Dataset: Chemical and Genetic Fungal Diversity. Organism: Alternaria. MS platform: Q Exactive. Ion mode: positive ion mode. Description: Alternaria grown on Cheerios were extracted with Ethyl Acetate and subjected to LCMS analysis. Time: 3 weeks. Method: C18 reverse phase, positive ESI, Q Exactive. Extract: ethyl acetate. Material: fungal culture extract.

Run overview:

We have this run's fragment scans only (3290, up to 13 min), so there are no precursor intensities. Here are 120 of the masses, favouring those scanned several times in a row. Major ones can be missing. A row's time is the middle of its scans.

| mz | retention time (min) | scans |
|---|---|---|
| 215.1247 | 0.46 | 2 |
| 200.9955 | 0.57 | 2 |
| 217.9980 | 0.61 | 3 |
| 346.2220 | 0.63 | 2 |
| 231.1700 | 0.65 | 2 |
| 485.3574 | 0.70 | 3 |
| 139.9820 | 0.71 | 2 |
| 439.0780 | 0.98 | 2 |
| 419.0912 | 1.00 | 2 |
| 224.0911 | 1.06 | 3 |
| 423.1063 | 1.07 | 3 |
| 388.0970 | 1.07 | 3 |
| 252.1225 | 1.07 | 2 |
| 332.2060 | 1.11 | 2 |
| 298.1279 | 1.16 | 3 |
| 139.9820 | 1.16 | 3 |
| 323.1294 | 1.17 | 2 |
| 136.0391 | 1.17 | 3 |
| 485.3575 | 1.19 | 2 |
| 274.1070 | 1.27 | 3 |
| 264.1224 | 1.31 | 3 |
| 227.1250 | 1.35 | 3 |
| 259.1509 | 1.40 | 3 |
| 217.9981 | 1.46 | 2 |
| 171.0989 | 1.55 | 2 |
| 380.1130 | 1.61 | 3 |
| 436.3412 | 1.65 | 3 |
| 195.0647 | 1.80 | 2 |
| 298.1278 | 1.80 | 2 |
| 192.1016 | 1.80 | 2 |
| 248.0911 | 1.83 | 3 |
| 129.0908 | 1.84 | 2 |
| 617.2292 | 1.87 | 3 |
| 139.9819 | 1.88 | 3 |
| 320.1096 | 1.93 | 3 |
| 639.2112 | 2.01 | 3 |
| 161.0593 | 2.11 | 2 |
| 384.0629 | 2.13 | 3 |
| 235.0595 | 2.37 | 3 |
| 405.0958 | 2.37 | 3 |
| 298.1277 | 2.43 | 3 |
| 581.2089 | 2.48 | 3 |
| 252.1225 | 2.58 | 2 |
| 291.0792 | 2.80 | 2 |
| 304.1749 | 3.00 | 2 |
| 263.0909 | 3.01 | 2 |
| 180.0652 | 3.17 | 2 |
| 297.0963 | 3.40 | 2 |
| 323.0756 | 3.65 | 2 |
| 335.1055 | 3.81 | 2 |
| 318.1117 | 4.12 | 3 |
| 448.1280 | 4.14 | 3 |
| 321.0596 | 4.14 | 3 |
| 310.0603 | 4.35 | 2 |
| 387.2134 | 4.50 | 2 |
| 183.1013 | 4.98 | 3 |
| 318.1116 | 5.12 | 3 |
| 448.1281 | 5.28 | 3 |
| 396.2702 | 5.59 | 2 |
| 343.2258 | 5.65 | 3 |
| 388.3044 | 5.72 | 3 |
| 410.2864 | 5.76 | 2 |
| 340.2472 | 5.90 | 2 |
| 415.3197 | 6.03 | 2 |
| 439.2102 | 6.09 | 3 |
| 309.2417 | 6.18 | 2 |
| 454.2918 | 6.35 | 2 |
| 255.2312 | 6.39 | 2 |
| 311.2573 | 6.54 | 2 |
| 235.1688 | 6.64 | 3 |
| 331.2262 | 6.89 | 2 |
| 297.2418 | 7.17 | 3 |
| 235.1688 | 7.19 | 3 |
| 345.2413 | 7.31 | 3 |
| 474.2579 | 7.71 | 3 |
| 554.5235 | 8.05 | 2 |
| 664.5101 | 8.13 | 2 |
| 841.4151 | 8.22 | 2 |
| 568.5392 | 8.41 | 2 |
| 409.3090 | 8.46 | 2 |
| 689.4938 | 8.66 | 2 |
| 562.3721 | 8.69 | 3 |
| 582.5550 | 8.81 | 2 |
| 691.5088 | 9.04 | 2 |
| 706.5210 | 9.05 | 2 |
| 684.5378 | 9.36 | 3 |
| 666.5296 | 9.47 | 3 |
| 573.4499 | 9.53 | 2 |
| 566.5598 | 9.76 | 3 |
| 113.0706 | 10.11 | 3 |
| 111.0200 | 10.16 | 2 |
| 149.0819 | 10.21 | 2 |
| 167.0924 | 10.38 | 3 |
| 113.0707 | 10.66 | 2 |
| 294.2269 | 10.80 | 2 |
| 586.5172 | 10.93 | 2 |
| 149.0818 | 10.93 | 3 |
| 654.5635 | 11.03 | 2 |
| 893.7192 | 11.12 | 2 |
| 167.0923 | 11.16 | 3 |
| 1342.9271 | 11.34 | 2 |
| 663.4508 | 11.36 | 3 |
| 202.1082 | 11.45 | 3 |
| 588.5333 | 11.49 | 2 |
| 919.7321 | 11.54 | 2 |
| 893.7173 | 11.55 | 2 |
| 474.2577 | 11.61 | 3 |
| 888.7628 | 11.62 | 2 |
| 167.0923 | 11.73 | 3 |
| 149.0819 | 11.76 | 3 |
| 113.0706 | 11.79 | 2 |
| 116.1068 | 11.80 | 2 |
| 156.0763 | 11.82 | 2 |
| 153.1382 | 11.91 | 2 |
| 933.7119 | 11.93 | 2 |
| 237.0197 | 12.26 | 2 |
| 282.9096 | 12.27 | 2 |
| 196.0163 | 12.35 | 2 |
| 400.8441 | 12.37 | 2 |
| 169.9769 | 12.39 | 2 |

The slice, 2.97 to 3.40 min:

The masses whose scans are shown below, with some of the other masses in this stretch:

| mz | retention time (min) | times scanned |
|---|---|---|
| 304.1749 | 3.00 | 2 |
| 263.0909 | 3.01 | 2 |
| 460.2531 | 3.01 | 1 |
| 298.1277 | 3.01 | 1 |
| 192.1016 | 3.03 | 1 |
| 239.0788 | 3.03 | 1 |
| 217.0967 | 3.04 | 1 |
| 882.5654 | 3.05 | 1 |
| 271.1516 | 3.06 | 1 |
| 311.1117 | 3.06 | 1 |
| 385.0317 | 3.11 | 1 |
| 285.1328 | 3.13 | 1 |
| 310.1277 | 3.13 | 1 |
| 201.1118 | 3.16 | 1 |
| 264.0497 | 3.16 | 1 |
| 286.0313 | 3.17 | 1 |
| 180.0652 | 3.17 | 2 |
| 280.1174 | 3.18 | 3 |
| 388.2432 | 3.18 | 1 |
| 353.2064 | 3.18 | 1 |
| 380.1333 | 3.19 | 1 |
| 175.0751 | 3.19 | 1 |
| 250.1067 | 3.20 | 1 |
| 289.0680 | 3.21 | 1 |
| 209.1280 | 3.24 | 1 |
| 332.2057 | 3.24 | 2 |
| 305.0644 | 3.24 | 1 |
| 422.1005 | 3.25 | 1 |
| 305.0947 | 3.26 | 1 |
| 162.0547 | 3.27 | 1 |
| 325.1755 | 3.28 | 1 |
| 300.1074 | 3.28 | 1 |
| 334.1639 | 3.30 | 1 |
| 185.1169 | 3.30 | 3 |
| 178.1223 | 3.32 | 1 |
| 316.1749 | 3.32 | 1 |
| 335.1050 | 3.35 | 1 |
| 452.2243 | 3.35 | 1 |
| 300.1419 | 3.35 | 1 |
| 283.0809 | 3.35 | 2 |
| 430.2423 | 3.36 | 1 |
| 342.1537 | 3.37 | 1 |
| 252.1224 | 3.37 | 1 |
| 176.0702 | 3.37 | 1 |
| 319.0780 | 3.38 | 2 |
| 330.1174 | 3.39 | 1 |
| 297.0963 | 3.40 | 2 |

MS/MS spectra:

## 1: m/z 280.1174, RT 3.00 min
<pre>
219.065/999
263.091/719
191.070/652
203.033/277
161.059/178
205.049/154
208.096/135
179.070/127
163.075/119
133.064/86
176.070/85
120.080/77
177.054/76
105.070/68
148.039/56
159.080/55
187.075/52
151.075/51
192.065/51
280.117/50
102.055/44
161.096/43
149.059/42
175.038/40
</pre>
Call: Ion formula C14H18NO5+; adduct and structure open. Confidence 0.99.
Peak formulas, by exact mass: 105.070 C8H9+; 133.064 C9H9O+; 149.059 C9H9O2+; 151.075 C9H11O2+; 159.080 C11H11O+; 161.059 C10H9O2+; 161.096 C11H13O+; 163.075 C10H11O2+; 175.038 C10H7O3+; 176.070 C10H10NO2+; 177.054 C10H9O3+; 179.070 C10H11O3+; 187.075 C12H11O2+ (C2H7NO3 lost); 191.070 C11H11O3+ (C3H7NO2 lost); 192.065 C10H10NO3+ (C4H8O2 lost); 203.033 C11H7O4+; 205.049 C11H9O4+ (C3H9NO lost); 208.096 C11H14NO3+ (C3H4O2 lost); 219.065 C12H11O4+ (C2H7NO lost); 263.091 C14H15O5+ (NH3 lost); 280.117 C14H18NO5+ precursor

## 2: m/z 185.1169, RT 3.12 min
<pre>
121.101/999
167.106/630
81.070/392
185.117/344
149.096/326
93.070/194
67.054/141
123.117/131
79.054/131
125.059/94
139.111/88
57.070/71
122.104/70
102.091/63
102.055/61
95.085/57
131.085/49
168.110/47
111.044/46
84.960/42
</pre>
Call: Ion C10H17O3+, likely [M+H]+ of C10H16O3; structure open. Confidence 0.94.
Peak formulas, by exact mass: 57.070 C4H9+; 67.054 C5H7+; 79.054 C6H7+; 81.070 C6H9+; 93.070 C7H9+ (C3H8O3 lost); 95.085 C7H11+ (C3H6O3 lost); 111.044 C6H7O2+ (C4H10O lost); 123.117 C9H15+ (CH2O3 lost); 125.059 C7H9O2+ (C3H8O lost); 131.085 C10H11+ (3 H2O lost); 139.111 C9H15O+ (CH2O2 lost); 149.096 C10H13O+ (2 H2O lost); 167.106 C10H15O2+ (H2O lost); 185.117 C10H17O3+ precursor

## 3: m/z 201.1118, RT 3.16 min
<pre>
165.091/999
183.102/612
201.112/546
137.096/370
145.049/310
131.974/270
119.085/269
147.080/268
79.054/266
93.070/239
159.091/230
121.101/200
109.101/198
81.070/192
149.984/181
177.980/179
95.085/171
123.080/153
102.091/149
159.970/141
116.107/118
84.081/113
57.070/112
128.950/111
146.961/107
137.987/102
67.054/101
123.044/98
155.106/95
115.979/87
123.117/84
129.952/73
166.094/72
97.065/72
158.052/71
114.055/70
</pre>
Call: Formula only (level 4): ion C10H17O4+; adduct uncertain.
Peak formulas, by exact mass: 57.070 C4H9+; 67.054 C5H7+; 79.054 C6H7+; 81.070 C6H9+; 93.070 C7H9+; 95.085 C7H11+; 97.065 C6H9O+; 109.101 C8H13+ (C2H4O4 lost); 119.085 C9H11+; 123.044 C7H7O2+; 123.080 C8H11O+ (C2H6O3 lost); 123.117 C9H15+ (CH2O4 lost); 137.096 C9H13O+ (CH2O2 + H2O lost); 145.049 C6H9O4+ (C4H8 lost); 147.080 C10H11O+ (3 H2O lost); 155.106 C9H15O2+ (CH2O2 lost); 165.091 C10H13O2+ (2 H2O lost); 183.102 C10H15O3+ (H2O lost); 201.112 C10H17O4+ precursor

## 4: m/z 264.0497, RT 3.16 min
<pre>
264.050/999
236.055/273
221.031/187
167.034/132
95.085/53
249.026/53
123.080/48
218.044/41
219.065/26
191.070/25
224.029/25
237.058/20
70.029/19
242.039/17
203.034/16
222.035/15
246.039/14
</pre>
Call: Ion C12H10NO6+, likely [M+H]+ of C12H9NO6; structure open. Confidence 0.96.
Peak formulas, by exact mass: 70.029 C3H4NO+; 167.034 C8H7O4+ (C4H3NO2 lost); 203.034 C11H7O4+ (CH3NO2 lost); 218.044 C11H8NO4+ (CH2O2 lost); 221.031 C10H7NO5+•; 236.055 C11H10NO5+ (CO lost); 246.039 C12H8NO5+ (H2O lost); 249.026 C11H7NO6+•; 264.050 C12H10NO6+ precursor

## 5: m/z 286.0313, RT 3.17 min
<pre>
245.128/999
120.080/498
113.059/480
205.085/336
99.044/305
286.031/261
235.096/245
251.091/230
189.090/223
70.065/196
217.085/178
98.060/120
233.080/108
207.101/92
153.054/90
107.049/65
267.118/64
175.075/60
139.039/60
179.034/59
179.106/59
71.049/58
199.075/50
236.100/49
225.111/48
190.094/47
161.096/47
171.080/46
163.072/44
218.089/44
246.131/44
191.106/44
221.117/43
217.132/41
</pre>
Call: Appears at about the same time as scan 4, and together they fit one molecule, C12H9NO6, as [M+H]+ there and [M+Na]+ here. So this ion is probably C12H9NNaO6+.

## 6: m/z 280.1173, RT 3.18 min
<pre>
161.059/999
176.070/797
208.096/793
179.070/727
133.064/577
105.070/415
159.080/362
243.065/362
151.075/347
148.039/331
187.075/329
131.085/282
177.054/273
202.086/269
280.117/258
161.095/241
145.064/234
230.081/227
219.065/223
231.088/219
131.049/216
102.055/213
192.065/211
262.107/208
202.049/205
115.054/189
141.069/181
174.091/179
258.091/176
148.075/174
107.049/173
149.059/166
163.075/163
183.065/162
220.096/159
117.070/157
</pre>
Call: Ion formula C14H18NO5+; adduct and structure open. Confidence 0.99.
Peak formulas, by exact mass: 102.055 C4H8NO2+; 105.070 C8H9+; 107.049 C7H7O+; 115.054 C9H7+; 117.070 C9H9+; 131.049 C9H7O+; 131.085 C10H11+; 133.064 C9H9O+; 141.069 C11H9+; 145.064 C10H9O+; 148.039 C8H6NO2+; 148.075 C9H10NO+; 149.059 C9H9O2+; 151.075 C9H11O2+; 159.080 C11H11O+; 161.059 C10H9O2+; 161.095 C11H13O+; 163.075 C10H11O2+; 174.091 C11H12NO+; 176.070 C10H10NO2+; 177.054 C10H9O3+; 179.070 C10H11O3+; 183.065 C9H11O4+ (C5H7NO lost); 187.075 C12H11O2+ (C2H7NO3 lost); 192.065 C10H10NO3+ (C4H8O2 lost); 202.049 C11H8NO3+; 202.086 C12H12NO2+ (C2H6O3 lost); 208.096 C11H14NO3+ (C3H4O2 lost); 219.065 C12H11O4+ (C2H7NO lost); 220.096 C12H14NO3+ (C2H4O2 lost); 230.081 C13H12NO3+; 231.088 C13H13NO3+•; 262.107 C14H16NO4+ (H2O lost); 280.117 C14H18NO5+ precursor
Possible structures (probability): 0.32 C=C1C(O)C2(C(=O)N1OC)C(=CCC)C=CC(=O)C2O as [M+H]+; 0.08 CCC=C1C=CC(=O)C(O)C12C(=O)N(OC)C1(C)OC21 as [M+H]+; 0.04 CC=CC1C=CC(=O)C(O)C12C(=O)N(OC)C(C)(O)C2O as [M+H-H2O]+; 0.56 none of these

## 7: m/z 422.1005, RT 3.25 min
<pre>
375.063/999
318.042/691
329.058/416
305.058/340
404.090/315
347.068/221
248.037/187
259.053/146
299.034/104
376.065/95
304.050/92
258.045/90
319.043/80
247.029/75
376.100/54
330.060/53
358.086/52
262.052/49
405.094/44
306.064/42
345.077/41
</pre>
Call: Ion formula probably C18H20N3O7S+. Confidence 0.65.
Peak formulas, by exact mass: 248.037 C12H10NO3S+; 259.053 C13H11N2O2S+; 262.052 C13H12NO3S+; 305.058 C14H13N2O4S+; 318.042 C15H12NO5S+; 329.058 C16H13N2O4S+ (C2H7NO3 lost); 347.068 C16H15N2O5S+ (C2H5NO2 lost); 358.086 C17H16N3O4S+ (CH2O2 + H2O lost); 375.063 C17H15N2O6S+ (CH5NO lost); 404.090 C18H18N3O6S+ (H2O lost)
Possible structures for C18H19N3O7S [M+H]+ (probability): 0.10 CC(C)COc1ccc(-c2nc(C(=O)O)c(C(=O)NCC(=O)O)s2)cc1C=NO (in silico); 0.07 COc1cc(S(=O)(=O)Nc2ccc(C(=O)NCC(=O)O)cc2)ccc1NC(C)=O; 0.83 none of these

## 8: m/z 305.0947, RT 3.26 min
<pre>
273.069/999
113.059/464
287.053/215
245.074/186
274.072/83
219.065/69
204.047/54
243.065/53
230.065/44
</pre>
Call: Ion formula probably C15H17N2O3S+. Confidence 0.59.
Peak formulas, by exact mass: 113.059 C6H9O2+; 204.047 C11H10NOS+; 245.074 C13H13N2OS+ (C2H4O2 lost); 273.069 C14H13N2O2S+ (CH4O lost)

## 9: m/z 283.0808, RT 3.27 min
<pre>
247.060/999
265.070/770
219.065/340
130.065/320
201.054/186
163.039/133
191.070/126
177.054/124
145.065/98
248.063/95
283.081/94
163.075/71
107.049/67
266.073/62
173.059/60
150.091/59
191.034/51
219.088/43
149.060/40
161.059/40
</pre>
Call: Ion formula C13H15O7+; adduct and structure open. Confidence 1.00.
Peak formulas, by exact mass: 107.049 C7H7O+; 145.065 C10H9O+; 149.060 C9H9O2+; 161.059 C10H9O2+; 163.039 C9H7O3+; 163.075 C10H11O2+; 173.059 C11H9O2+; 177.054 C10H9O3+; 191.034 C10H7O4+ (C3H8O3 lost); 191.070 C11H11O3+ (C2H4O4 lost); 201.054 C12H9O3+; 219.065 C12H11O4+ (CH2O2 + H2O lost); 247.060 C13H11O5+ (2 H2O lost); 265.070 C13H13O6+ (H2O lost); 283.081 C13H15O7+ precursor

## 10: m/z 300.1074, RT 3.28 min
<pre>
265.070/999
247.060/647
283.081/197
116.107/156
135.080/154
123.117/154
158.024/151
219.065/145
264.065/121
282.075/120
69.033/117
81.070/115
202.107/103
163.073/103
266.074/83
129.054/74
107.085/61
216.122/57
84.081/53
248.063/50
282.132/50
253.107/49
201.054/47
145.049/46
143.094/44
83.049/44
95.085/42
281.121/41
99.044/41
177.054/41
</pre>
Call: Ion formula probably C13H18NO7+. Confidence 0.86.
Peak formulas, by exact mass: 69.033 C4H5O+; 81.070 C6H9+; 83.049 C5H7O+; 95.085 C7H11+; 99.044 C5H7O2+; 107.085 C8H11+; 123.117 C9H15+; 129.054 C6H9O3+; 135.080 C9H11O+; 145.049 C6H9O4+; 177.054 C10H9O3+; 201.054 C12H9O3+; 202.107 C9H16NO4+ (C4H2O3 lost); 216.122 C10H18NO4+ (C3O3 lost); 219.065 C12H11O4+; 247.060 C13H11O5+ (2 H2O + NH3 lost); 265.070 C13H13O6+ (H2O + NH3 lost); 283.081 C13H15O7+ (NH3 lost)

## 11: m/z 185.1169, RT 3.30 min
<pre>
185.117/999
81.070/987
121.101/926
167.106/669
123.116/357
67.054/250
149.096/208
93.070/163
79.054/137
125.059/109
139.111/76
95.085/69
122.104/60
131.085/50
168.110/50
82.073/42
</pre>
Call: Ion C10H17O3+, likely [M+H]+ of C10H16O3; structure open. Confidence 0.94.
Peak formulas, by exact mass: 67.054 C5H7+; 79.054 C6H7+; 81.070 C6H9+; 93.070 C7H9+ (C3H8O3 lost); 95.085 C7H11+ (C3H6O3 lost); 123.116 C9H15+ (CH2O3 lost); 125.059 C7H9O2+ (C3H8O lost); 131.085 C10H11+ (3 H2O lost); 139.111 C9H15O+ (CH2O2 lost); 149.096 C10H13O+ (2 H2O lost); 167.106 C10H15O2+ (H2O lost); 185.117 C10H17O3+ precursor

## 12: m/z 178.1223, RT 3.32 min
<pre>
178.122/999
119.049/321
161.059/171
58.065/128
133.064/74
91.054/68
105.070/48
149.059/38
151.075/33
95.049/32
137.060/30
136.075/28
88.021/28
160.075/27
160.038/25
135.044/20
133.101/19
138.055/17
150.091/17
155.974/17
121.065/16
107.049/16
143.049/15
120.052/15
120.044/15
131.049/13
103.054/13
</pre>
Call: Ion formula C11H16NO+; adduct and structure open. Confidence 0.96.
Peak formulas, by exact mass: 58.065 C3H8N+; 91.054 C7H7+ (C4H9NO lost); 95.049 C6H7O+ (C5H9N lost); 103.054 C8H7+ (C3H9NO lost); 105.070 C8H9+ (C3H7NO lost); 107.049 C7H7O+ (C4H9N lost); 119.049 C8H7O+ (C3H9N lost); 120.044 C7H6NO+ (C4H10 lost); 121.065 C8H9O+ (C3H7N lost); 133.064 C9H9O+ (C2H7N lost); 133.101 C10H13+ (CH3NO lost); 136.075 C8H10NO+ (C3H6 lost); 150.091 C9H12NO+ (C2H4 lost); 178.122 C11H16NO+ precursor
Possible structures for C11H16NO [M]+ (probability): 0.25 (2-formylphenyl)methyl-trimethylazanium, C[N+](C)(C)Cc1ccccc1C=O; 0.04 trimethyl(phenacyl)azanium, C[N+](C)(C)CC(=O)c1ccccc1; 0.03 (3-formylphenyl)methyl-trimethylazanium, C[N+](C)(C)Cc1cccc(C=O)c1; 0.68 none of these

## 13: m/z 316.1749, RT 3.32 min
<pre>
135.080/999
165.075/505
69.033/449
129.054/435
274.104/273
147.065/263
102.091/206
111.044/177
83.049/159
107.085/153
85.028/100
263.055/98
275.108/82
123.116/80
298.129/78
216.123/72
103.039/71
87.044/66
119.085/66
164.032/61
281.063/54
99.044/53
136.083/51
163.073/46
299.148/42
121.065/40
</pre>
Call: Ion formula C15H26NO6+; adduct and structure open. Confidence 0.99.
Peak formulas, by exact mass: 69.033 C4H5O+; 83.049 C5H7O+; 85.028 C4H5O2+; 87.044 C4H7O2+; 99.044 C5H7O2+; 103.039 C4H7O3+; 107.085 C8H11+; 111.044 C6H7O2+; 119.085 C9H11+; 121.065 C8H9O+; 123.116 C9H15+; 129.054 C6H9O3+; 135.080 C9H11O+; 147.065 C6H11O4+; 165.075 C6H13O5+; 216.123 C10H18NO4+; 299.148 C15H23O6+ (NH3 lost)

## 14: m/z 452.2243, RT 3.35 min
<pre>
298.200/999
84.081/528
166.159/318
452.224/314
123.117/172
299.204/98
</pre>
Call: [M+Na]+ of C21H35NO8; best candidate, uncertain: COC(=O)CCC(=O)OCCN1C(C)(C)CC(OC(=O)CCC(=O)OC)CC1(C)C. Confidence 0.52.
Peak formulas, by exact mass: 84.081 C5H10N+; 123.117 C9H15+; 166.159 C11H20N+; 298.200 C16H28NO4+; 452.224 C21H35NNaO8+ precursor
Possible structures for C21H35NO8 [M+Na]+ (probability): 0.52 COC(=O)CCC(=O)OCCN1C(C)(C)CC(OC(=O)CCC(=O)OC)CC1(C)C; 0.48 none of these

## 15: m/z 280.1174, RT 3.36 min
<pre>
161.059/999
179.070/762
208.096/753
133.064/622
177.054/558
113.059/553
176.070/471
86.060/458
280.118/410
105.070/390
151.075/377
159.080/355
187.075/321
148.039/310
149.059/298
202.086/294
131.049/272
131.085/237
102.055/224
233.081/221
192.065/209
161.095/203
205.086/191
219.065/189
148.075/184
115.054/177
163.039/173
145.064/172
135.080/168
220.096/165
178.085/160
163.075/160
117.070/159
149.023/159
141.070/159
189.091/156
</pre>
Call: Ion formula C14H18NO5+; adduct and structure open. Confidence 0.99.
Peak formulas, by exact mass: 86.060 C4H8NO+; 102.055 C4H8NO2+; 105.070 C8H9+; 113.059 C6H9O2+; 115.054 C9H7+; 117.070 C9H9+; 131.049 C9H7O+; 131.085 C10H11+; 133.064 C9H9O+; 135.080 C9H11O+; 141.070 C11H9+; 145.064 C10H9O+; 148.039 C8H6NO2+; 148.075 C9H10NO+; 149.023 C8H5O3+; 149.059 C9H9O2+; 151.075 C9H11O2+; 159.080 C11H11O+; 161.059 C10H9O2+; 161.095 C11H13O+; 163.039 C9H7O3+; 163.075 C10H11O2+; 176.070 C10H10NO2+; 177.054 C10H9O3+; 178.085 C10H12NO2+; 179.070 C10H11O3+; 187.075 C12H11O2+ (C2H7NO3 lost); 189.091 C12H13O2+ (C2H5NO3 lost); 192.065 C10H10NO3+ (C4H8O2 lost); 202.086 C12H12NO2+ (C2H6O3 lost); 205.086 C12H13O3+ (C2H5NO2 lost); 208.096 C11H14NO3+ (C3H4O2 lost); 219.065 C12H11O4+ (C2H7NO lost); 220.096 C12H14NO3+ (C2H4O2 lost); 233.081 C13H13O4+ (CH5NO lost); 280.118 C14H18NO5+ precursor
Possible structures (probability): 0.32 C=C1C(O)C2(C(=O)N1OC)C(=CCC)C=CC(=O)C2O as [M+H]+; 0.08 CCC=C1C=CC(=O)C(O)C12C(=O)N(OC)C1(C)OC21 as [M+H]+; 0.04 CC=CC1C=CC(=O)C(O)C12C(=O)N(OC)C(C)(O)C2O as [M+H-H2O]+; 0.56 none of these

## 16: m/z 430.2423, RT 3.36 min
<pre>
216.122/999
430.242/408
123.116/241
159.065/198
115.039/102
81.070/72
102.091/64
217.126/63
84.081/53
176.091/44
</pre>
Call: Appears at about the same time as scan 14, and the two masses fit one molecule, C21H35NO8, as [M+Na]+ there and [M+H]+ here. The ion is then C21H36NO8+.
Peak formulas, by exact mass: 81.070 C6H9+; 84.081 C5H10N+; 102.091 C5H12NO+; 115.039 C5H7O3+; 123.116 C9H15+; 159.065 C7H11O4+; 176.091 C7H14NO4+; 216.122 C10H18NO4+; 430.242 C21H36NO8+ precursor

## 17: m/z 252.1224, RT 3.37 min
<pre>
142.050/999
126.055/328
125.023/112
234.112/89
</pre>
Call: Ion C13H18NO4+, likely [M+H]+ of C13H17NO4; structure open. Confidence 0.85.
Peak formulas, by exact mass: 125.023 C6H5O3+; 126.055 C6H8NO2+; 142.050 C6H8NO3+; 234.112 C13H16NO3+ (H2O lost)

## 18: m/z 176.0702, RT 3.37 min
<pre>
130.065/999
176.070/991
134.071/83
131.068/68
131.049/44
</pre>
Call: Ion formula C10H10NO2+; adduct and structure open. Confidence 1.00. Class: Indoles and derivatives.
Peak formulas, by exact mass: 130.065 C9H8N+ (CH2O2 lost); 131.049 C9H7O+ (CH3NO lost); 176.070 C10H10NO2+ precursor

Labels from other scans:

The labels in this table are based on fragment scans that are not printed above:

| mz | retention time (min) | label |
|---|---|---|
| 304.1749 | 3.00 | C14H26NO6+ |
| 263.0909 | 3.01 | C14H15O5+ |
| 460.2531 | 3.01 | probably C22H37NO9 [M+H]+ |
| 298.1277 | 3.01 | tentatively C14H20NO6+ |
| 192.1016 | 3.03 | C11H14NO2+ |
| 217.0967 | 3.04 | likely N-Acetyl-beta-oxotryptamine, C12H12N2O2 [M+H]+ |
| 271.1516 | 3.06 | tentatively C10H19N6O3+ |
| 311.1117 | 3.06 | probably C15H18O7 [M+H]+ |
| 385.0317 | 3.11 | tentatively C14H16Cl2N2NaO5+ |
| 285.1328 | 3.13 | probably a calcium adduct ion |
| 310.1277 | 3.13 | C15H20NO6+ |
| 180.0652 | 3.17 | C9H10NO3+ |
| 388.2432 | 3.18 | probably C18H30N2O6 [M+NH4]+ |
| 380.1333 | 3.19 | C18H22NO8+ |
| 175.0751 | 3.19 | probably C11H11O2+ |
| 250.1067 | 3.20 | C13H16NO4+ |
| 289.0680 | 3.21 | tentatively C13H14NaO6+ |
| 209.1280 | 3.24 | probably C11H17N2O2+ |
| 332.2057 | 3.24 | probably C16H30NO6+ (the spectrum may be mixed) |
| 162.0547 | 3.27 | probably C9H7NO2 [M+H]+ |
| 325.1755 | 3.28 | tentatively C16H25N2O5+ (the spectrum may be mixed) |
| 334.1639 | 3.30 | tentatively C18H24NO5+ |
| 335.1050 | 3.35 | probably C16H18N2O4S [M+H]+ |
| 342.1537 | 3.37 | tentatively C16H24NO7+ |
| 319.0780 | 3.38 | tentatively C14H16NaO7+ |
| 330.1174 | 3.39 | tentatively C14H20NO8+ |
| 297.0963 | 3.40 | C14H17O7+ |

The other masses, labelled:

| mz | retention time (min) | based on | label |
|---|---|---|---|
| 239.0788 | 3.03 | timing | probably [M+Na]+ of the molecule that gives 217.0967 (likely N-Acetyl-beta-oxotryptamine) |
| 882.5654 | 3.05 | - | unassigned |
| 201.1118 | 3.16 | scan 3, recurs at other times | C10H17O4+ (perhaps background, or a peak's tail) |
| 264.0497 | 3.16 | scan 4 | probably C12H9NO6 [M+H]+ |
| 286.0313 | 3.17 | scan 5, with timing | probably [M+Na]+ of the molecule that gives 264.0497 (C12H9NO6) |
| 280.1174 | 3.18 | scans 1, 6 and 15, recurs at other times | C14H18NO5+ (perhaps background, or a peak's tail) |
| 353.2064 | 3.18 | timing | probably [M+H-H2O]+ of the molecule that gives 388.2432 (C18H30N2O6) |
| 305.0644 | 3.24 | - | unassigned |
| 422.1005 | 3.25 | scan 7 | tentatively C18H20N3O7S+ |
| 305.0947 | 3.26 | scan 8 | tentatively C15H17N2O3S+ |
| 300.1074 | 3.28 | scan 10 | tentatively C13H18NO7+ |
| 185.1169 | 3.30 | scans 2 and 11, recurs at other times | probably C10H16O3 [M+H]+ (perhaps background, or a peak's tail) |
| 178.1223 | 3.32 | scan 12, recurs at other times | C11H16NO+ (perhaps background, or a peak's tail) |
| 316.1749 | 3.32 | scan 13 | C15H26NO6+ |
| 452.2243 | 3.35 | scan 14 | tentatively COC(=O)CCC(=O)OCCN1C(C)(C)CC(OC(=O)CCC(=O)OC)CC1(C)C, C21H35NO8 [M+Na]+, usually a lab contaminant |
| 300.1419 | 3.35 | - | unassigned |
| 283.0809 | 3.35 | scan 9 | C13H15O7+ |
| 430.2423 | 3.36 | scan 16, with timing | probably [M+H]+ of the molecule that gives 452.2243 (C21H35NO8), usually a lab contaminant |
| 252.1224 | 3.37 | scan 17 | probably C13H17NO4 [M+H]+ |
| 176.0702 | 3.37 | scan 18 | C10H10NO2+ |

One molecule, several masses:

- At 3.04 min, 2 masses probably come from one molecule, likely N-Acetyl-beta-oxotryptamine (C12H12N2O2): 217.0967 [M+H]+ and 239.0788 [M+Na]+.
- At 3.16 min, 2 masses probably come from one molecule, C12H9NO6: 264.0497 [M+H]+ and 286.0313 [M+Na]+.
- At 3.18 min, 2 masses probably come from one molecule, C18H30N2O6: 388.2432 [M+NH4]+ and 353.2064 [M+H-H2O]+.
- At 3.35 min, 2 masses probably come from one molecule, tentatively COC(=O)CCC(=O)OCCN1C(C)(C)CC(OC(=O)CCC(=O)OC)CC1(C)C (C21H35NO8), usually a lab contaminant: 452.2243 [M+Na]+ and 430.2423 [M+H]+.